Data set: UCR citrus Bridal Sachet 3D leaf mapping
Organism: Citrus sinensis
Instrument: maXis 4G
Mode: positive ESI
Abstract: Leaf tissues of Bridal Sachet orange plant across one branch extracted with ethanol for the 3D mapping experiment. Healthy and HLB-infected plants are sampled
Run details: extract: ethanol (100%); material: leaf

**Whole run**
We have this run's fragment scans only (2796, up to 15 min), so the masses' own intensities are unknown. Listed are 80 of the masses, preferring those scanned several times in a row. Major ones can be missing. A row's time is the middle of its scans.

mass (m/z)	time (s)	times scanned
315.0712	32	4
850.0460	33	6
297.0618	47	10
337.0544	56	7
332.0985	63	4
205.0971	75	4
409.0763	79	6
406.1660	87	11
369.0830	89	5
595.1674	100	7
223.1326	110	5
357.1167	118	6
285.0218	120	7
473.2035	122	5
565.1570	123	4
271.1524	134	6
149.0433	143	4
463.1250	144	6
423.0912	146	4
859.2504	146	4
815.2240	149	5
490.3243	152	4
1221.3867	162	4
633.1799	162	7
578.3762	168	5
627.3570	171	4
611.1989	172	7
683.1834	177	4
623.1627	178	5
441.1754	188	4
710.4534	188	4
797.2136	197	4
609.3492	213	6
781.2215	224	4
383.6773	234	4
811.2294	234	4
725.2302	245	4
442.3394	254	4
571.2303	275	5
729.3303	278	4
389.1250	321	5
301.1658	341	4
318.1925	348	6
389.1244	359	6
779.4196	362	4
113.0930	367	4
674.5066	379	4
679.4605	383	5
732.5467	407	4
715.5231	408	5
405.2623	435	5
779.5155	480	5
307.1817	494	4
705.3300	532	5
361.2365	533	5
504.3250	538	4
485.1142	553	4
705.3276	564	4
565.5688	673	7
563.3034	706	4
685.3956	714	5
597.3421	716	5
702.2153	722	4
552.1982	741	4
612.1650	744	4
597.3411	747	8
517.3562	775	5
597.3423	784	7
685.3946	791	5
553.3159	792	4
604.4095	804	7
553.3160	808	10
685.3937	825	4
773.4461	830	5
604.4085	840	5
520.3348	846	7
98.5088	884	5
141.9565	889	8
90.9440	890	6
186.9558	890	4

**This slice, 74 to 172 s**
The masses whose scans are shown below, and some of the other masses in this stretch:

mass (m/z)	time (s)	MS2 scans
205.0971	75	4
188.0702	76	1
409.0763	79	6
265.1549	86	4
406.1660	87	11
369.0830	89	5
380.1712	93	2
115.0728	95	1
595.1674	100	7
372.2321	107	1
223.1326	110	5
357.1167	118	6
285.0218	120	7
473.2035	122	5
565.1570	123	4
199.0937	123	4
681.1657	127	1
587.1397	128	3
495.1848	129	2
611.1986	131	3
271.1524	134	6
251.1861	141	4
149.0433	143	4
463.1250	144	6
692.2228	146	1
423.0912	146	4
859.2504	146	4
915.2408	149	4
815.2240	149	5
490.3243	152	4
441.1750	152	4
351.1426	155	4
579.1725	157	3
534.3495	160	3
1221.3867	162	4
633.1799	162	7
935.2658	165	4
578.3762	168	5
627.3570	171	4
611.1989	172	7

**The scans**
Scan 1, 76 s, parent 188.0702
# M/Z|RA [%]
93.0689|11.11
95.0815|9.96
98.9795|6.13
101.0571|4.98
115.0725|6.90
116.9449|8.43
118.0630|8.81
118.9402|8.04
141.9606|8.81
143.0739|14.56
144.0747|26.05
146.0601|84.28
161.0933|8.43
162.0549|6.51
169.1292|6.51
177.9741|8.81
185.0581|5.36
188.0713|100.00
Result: The ion is C11H10NO2+. Estimated probability 0.97.
Peak assignments: 146.0601: C9H8NO+; 162.0549: C9H8NO2+; 188.0713: C11H10NO2+ precursor

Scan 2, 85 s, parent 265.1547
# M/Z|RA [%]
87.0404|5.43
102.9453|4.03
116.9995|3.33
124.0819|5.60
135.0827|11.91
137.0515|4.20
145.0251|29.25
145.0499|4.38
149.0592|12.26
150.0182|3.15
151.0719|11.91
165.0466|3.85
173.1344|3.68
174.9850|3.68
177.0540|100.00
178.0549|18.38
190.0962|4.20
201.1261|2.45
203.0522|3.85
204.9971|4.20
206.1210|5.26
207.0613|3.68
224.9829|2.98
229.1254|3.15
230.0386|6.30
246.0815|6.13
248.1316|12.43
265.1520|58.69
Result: Ion C14H21N2O3+, likely [M+H]+ of C14H20N2O3; structure open. Estimated probability 0.93. Likely class: Cinnamic acids and derivatives.
Peak assignments: 149.0592: C9H9O2+; 177.0540: C10H9O3+; 265.1520: C14H21N2O3+ precursor
Ranked candidates for C14H20N2O3 [M+H]+: Feruloylputrescine, COc1cc(C=CC(=O)NCCCCN)ccc1O 0.43; COc1ccc(C=CC(=O)NCCCCN)cc1O 0.07; none of these 0.50

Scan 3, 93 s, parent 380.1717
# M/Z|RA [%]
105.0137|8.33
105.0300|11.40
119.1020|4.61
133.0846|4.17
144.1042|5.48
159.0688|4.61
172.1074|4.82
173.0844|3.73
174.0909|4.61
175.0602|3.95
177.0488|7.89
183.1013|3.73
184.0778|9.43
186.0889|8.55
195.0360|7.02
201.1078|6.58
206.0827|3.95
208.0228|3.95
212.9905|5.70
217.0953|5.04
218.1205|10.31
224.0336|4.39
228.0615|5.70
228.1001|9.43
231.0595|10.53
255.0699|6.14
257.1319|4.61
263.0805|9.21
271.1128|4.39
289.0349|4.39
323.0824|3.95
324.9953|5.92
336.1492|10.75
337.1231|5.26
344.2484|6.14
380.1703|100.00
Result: Formula C17H22FN5O4 ([M+H]+), rings plus double bonds: 9. No structure assigned.
Peak assignments: 105.0300: C2H5N2O3+; 172.1074: C7H14N3O2+; 175.0602: C8H7N4O+; 184.0778: C9H11FNO2+; 201.1078: C14H14F+; 217.0953: C12H13N2O2+; 224.0336: C10H7FNO4+; 263.0805: C13H12FN2O3+; 380.1703: C17H23FN5O4+ precursor

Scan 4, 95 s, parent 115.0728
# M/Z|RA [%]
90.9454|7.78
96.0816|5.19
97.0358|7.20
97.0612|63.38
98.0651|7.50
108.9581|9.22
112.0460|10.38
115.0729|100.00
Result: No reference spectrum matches. No confident formula. Mass differences fit H2O to 97.0612.

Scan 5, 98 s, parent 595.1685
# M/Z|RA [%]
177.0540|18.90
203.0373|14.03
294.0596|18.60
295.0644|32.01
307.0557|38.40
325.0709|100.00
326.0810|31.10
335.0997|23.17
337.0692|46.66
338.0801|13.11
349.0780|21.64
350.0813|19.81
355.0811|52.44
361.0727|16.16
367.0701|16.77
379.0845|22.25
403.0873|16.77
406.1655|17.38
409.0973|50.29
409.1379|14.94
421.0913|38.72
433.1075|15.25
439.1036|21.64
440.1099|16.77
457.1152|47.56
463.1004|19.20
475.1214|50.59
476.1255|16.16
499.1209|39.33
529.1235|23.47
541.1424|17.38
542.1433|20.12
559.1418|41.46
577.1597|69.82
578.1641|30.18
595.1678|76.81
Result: The ion is C27H31O15+. Estimated probability 1.00.
Peak assignments: 177.0540: C10H9O3+; 295.0644: C10H15O10+; 325.0709: C18H13O6+; 337.0692: C19H13O6+; 349.0780: C13H17O11+; 355.0811: C19H15O7+; 361.0727: C14H17O11+; 367.0701: C9H19O15+; 379.0845: C14H19O12+; 403.0873: C16H19O12+; 409.0973: C15H21O13+; 433.1075: C21H21O10+; 439.1036: C16H23O14+; 463.1004: C25H19O9+; 475.1214: C23H23O11+; 499.1209: C25H23O11+; 559.1418: C27H27O13+; 595.1678: C27H31O15+ precursor

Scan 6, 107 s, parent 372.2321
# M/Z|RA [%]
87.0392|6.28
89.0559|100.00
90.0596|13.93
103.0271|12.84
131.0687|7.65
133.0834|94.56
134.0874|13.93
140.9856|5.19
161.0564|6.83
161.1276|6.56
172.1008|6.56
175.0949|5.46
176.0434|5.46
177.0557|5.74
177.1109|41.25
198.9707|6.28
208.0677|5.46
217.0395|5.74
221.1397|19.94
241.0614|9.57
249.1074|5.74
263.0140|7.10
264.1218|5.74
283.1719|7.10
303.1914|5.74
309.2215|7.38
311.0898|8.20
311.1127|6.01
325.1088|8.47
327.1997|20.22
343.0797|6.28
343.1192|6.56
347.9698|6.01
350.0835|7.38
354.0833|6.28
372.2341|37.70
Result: Ion formula probably C16H35O9+. What was isolated is the M+1 isotope of that ion.

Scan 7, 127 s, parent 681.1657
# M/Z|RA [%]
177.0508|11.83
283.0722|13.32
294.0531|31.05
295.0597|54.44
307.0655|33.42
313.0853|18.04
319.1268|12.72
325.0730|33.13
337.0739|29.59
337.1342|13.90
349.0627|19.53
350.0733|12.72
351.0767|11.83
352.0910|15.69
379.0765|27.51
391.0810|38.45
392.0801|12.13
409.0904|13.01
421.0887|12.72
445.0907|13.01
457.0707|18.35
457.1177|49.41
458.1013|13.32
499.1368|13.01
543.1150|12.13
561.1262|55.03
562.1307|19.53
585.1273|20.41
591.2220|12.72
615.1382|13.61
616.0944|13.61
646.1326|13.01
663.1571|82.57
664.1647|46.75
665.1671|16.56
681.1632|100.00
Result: Ion C30H33O18+, likely [M+H]+ of C30H32O18; structure open. Estimated probability 0.95.
Peak assignments: 283.0722: C20H11O2+; 295.0597: C17H11O5+; 307.0655: C11H15O10+; 313.0853: C21H13O3+; 325.0730: C11H17O11+; 337.0739: C12H17O11+; 379.0765: C21H15O7+; 391.0810: C22H15O7+; 409.0904: C22H17O8+; 421.0887: C23H17O8+; 457.0707: C22H17O11+; 457.1177: C16H25O15+; 499.1368: C29H23O8+; 561.1262: C26H25O14+; 585.1273: C28H25O14+; 663.1571: C30H31O17+; 681.1632: C30H33O18+ precursor
Ranked candidates for C30H32O18 [M+H]+: O=C(O)CC(=O)OCC1OC(c2c(O)c(C3OC(CO)C(O)C(O)C3O)c3oc(-c4ccc(O)cc4)cc(=O)c3c2O)C(O)C(O)C1O (in silico) 0.12; O=C(O)CC(=O)OCC1OC(c2c(O)c(C3OC(CO)C(O)C(O)C3O)c(O)c3c(=O)cc(-c4ccc(O)cc4)oc23)C(O)C(O)C1O (in silico) 0.06; O=C(O)CC(=O)OC1C(CO)OC(c2c(O)c(C3OC(CO)C(O)C(O)C3O)c3oc(-c4ccc(O)cc4)cc(=O)c3c2O)C(O)C1O 0.04; none of these 0.78

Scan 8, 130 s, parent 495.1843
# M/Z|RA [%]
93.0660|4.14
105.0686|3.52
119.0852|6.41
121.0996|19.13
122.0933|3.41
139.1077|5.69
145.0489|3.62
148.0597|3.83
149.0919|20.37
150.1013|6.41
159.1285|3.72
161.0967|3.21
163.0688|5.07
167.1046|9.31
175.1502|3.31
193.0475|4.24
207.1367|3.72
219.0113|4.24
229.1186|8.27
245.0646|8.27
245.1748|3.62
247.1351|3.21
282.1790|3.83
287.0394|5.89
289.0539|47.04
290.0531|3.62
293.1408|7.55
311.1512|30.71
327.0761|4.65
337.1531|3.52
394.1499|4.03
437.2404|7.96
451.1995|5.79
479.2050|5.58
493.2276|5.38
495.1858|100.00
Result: Ion C22H32NaO11+, likely [M+Na]+ of C22H32O11; structure open. Estimated probability 0.91.
Peak assignments: 119.0852: C9H11+; 139.1077: C7H16NaO+; 145.0489: C6H9O4+; 149.0919: C8H14NaO+; 161.0967: C11H13O+; 229.1186: C13H18NaO2+; 245.1748: C13H25O4+; 287.0394: C11H11O9+; 495.1858: C22H32NaO11+ precursor

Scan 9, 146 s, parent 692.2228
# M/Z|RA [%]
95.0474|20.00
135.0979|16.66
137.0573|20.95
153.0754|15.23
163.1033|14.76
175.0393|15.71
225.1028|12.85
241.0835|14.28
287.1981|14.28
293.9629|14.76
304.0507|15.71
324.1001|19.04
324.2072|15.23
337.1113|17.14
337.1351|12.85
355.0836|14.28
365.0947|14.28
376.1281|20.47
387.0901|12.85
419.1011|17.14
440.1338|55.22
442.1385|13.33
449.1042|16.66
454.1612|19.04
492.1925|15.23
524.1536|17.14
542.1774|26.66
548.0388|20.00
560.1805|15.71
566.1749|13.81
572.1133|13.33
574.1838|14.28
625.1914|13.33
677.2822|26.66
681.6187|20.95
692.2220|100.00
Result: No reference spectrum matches. No confident formula. Mass differences fit C5H8O4 to 560.1805.

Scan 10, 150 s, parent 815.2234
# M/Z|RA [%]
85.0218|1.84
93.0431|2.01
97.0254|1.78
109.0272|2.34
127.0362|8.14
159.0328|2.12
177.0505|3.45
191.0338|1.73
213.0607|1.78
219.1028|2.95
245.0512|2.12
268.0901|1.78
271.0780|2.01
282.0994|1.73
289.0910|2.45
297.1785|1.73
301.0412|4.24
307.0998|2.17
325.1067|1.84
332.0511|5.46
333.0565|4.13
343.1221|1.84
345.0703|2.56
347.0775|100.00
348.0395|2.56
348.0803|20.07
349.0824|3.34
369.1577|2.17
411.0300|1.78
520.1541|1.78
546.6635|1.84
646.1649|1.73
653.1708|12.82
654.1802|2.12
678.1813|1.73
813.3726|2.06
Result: Ion C35H43O22+, likely [M+H]+ of C35H42O22; structure open. Estimated probability 0.92.
Peak assignments: 301.0412: C8H13O12+; 653.1708: C29H33O17+
Ranked candidates for C35H42O22 [M+H]+: COc1cc(-c2oc3c(OC)c(O)cc(O)c3c(=O)c2OC2OC(COC(=O)CC(C)(O)CC(=O)OC3OC(CO)C(O)C(O)C3O)C(O)C(O)C2O)ccc1O 0.16; none of these 0.84

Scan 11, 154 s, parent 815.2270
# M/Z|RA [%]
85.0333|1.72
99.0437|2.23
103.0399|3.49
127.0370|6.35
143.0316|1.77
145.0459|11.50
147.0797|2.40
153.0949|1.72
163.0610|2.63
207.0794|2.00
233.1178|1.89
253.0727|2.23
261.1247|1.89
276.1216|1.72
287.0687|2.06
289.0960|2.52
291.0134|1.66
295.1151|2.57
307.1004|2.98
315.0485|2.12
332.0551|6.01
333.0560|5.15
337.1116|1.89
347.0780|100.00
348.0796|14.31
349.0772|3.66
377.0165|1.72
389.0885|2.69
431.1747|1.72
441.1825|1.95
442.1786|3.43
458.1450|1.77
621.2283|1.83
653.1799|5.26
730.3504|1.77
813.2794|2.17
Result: Ion C35H43O22+, likely [M+H]+ of C35H42O22; structure open. Estimated probability 0.92.
Peak assignments: 127.0370: C6H7O3+
Ranked candidates for C35H42O22 [M+H]+: COc1cc(-c2oc3c(OC)c(O)cc(O)c3c(=O)c2OC2OC(COC(=O)CC(C)(O)CC(=O)OC3OC(CO)C(O)C(O)C3O)C(O)C(O)C2O)ccc1O 0.16; none of these 0.84

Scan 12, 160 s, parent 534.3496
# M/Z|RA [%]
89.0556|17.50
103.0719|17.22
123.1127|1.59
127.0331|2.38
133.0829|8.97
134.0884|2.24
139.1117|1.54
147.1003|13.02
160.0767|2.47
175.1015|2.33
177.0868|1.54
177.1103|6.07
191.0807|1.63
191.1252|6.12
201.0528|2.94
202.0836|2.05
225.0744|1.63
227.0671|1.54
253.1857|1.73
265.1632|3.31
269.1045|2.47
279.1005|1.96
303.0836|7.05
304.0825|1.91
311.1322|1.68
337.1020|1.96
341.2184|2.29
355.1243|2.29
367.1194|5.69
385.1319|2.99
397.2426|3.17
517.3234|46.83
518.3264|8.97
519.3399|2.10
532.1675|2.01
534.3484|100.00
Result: Ion C23H52NO12+, likely [M+NH4]+ of C23H48O12; structure open. Estimated probability 0.92. Likely class: Organooxygen compounds.
Peak assignments: 147.1003: C7H15O3+; 177.1103: C8H17O4+; 191.1252: C9H19O4+; 201.0528: C12H9O3+; 265.1632: C12H25O6+; 341.2184: C15H33O8+; 517.3234: C23H49O12+; 534.3484: C23H52NO12+ precursor
Ranked candidates for C23H48O12 [M+NH4]+: COCCOCCOCCOCCOCCOCCOCCOCCOCCOCCOCCO 0.53; none of these 0.47

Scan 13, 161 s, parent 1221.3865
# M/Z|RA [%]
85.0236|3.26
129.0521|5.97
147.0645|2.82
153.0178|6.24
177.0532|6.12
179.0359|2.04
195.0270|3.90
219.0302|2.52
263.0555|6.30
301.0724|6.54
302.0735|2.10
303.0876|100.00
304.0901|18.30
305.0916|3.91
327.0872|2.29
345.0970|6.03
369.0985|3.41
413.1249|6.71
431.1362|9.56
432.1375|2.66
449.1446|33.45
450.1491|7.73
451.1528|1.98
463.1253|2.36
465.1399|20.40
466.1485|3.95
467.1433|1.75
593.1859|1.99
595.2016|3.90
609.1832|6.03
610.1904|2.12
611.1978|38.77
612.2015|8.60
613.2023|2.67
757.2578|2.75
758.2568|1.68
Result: The ion is C56H69O30+. Estimated probability 1.00. Likely class: Flavonoids.
Peak assignments: 153.0178: C7H5O4+; 177.0532: C10H9O3+; 263.0555: C13H11O6+; 303.0876: C16H15O6+; 345.0970: C18H17O7+

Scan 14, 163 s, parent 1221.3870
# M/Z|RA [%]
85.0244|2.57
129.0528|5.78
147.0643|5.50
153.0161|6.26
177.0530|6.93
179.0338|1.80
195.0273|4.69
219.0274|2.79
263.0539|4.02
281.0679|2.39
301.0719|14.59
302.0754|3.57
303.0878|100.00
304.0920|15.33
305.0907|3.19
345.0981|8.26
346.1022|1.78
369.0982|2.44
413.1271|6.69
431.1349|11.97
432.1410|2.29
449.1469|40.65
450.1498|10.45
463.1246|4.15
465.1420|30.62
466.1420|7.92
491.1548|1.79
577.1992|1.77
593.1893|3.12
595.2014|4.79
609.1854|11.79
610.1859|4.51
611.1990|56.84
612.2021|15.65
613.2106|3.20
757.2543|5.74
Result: The ion is C56H69O30+. Estimated probability 1.00. Likely class: Flavonoids.
Peak assignments: 129.0528: C6H9O3+; 147.0643: C6H11O4+; 177.0530: C10H9O3+; 195.0273: C9H7O5+; 263.0539: C13H11O6+; 301.0719: C16H13O6+; 303.0878: C16H15O6+

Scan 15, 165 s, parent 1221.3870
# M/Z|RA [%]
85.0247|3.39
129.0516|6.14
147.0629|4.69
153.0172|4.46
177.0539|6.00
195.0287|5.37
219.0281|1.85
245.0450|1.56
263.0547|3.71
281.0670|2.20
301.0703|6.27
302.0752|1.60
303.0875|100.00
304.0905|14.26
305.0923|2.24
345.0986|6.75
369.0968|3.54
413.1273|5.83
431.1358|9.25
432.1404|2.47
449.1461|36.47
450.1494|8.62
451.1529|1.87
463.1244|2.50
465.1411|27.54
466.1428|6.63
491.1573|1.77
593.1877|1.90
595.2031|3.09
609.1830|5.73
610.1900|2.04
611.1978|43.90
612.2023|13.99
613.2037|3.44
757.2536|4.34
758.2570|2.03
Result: The ion is C56H69O30+. Estimated probability 1.00. Likely class: Flavonoids.
Peak assignments: 153.0172: C7H5O4+; 177.0539: C10H9O3+; 195.0287: C9H7O5+; 301.0703: C16H13O6+; 303.0875: C16H15O6+

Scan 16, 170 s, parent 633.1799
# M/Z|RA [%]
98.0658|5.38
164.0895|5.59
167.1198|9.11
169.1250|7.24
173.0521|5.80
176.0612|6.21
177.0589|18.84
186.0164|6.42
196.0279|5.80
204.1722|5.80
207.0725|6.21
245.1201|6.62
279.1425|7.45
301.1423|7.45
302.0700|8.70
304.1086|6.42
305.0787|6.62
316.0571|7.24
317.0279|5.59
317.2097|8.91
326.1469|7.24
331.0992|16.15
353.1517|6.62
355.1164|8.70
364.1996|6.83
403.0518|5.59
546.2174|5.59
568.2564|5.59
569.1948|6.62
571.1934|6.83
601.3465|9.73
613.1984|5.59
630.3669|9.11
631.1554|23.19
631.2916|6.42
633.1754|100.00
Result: Ion formula probably C28H34NaO15+. A better scan would help confirm this. Estimated probability 0.85.
Peak assignments: 279.1425: C12H23O7+; 403.0518: C15H15O13+; 633.1754: C28H34NaO15+ precursor
Ranked candidates for C28H34O15 [M+Na]+: Hesperidin, COc1ccc(C2CC(=O)c3c(O)cc(OC4OC(COC5OC(C)C(O)C(O)C5O)C(O)C(O)C4O)cc3O2)cc1O 0.15; Clematin, COc1cc(C2CC(=O)c3c(O)cc(OC4OC(COC5OC(C)C(O)C(O)C5O)C(O)C(O)C4O)cc3O2)ccc1O 0.05; Neohesperidin, COc1ccc(C2CC(=O)c3c(O)cc(OC4OC(CO)C(O)C(O)C4OC4OC(C)C(O)C(O)C4O)cc3O2)cc1O 0.03; none of these 0.77

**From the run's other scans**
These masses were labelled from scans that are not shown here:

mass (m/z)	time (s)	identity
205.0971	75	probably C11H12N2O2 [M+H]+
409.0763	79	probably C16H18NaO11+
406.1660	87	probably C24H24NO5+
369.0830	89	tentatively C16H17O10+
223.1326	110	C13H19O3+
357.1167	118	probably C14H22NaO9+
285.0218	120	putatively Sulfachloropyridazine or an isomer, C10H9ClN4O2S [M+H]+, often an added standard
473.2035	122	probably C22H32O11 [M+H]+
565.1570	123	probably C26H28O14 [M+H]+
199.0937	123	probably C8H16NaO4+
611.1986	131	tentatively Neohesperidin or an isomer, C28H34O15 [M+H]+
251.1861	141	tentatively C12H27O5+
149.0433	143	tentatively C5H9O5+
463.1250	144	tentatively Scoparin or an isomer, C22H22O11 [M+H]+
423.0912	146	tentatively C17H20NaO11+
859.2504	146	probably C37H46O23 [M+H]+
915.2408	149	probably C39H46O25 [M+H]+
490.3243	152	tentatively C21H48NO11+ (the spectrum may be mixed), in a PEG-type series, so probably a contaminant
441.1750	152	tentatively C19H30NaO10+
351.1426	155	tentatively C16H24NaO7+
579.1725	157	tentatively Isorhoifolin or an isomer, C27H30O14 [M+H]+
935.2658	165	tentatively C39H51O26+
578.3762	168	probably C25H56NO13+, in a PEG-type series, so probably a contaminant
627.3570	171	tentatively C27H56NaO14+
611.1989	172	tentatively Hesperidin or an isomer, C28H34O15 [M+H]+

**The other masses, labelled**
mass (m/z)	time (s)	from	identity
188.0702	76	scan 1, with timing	probably [M+H-NH3]+ of the molecule that gives 205.0971 (C11H12N2O2)
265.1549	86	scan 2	probably C14H20N2O3 [M+H]+
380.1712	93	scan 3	probably C17H22FN5O4 [M+H]+
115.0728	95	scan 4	not assigned
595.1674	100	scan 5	C27H31O15+
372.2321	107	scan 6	perhaps an isotope peak of C16H35O9+
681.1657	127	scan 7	probably C30H32O18 [M+H]+
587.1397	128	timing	probably [M+Na]+ of the molecule that gives 565.1570 (C26H28O14)
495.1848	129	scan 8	probably C22H32O11 [M+Na]+
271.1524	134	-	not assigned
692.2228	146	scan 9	not assigned
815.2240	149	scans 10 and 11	probably C35H42O22 [M+H]+
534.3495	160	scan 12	probably C23H48O12 [M+NH4]+, in a PEG-type series, so probably a contaminant
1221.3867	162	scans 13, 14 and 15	C56H69O30+
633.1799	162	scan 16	tentatively C28H34NaO15+

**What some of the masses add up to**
- At 75 s, 2 masses probably come from one molecule, C11H12N2O2: 205.0971 [M+H]+ and 188.0702 [M+H-NH3]+.
- At 123 s, 2 masses probably come from one molecule, C26H28O14: 565.1570 [M+H]+ and 587.1397 [M+Na]+.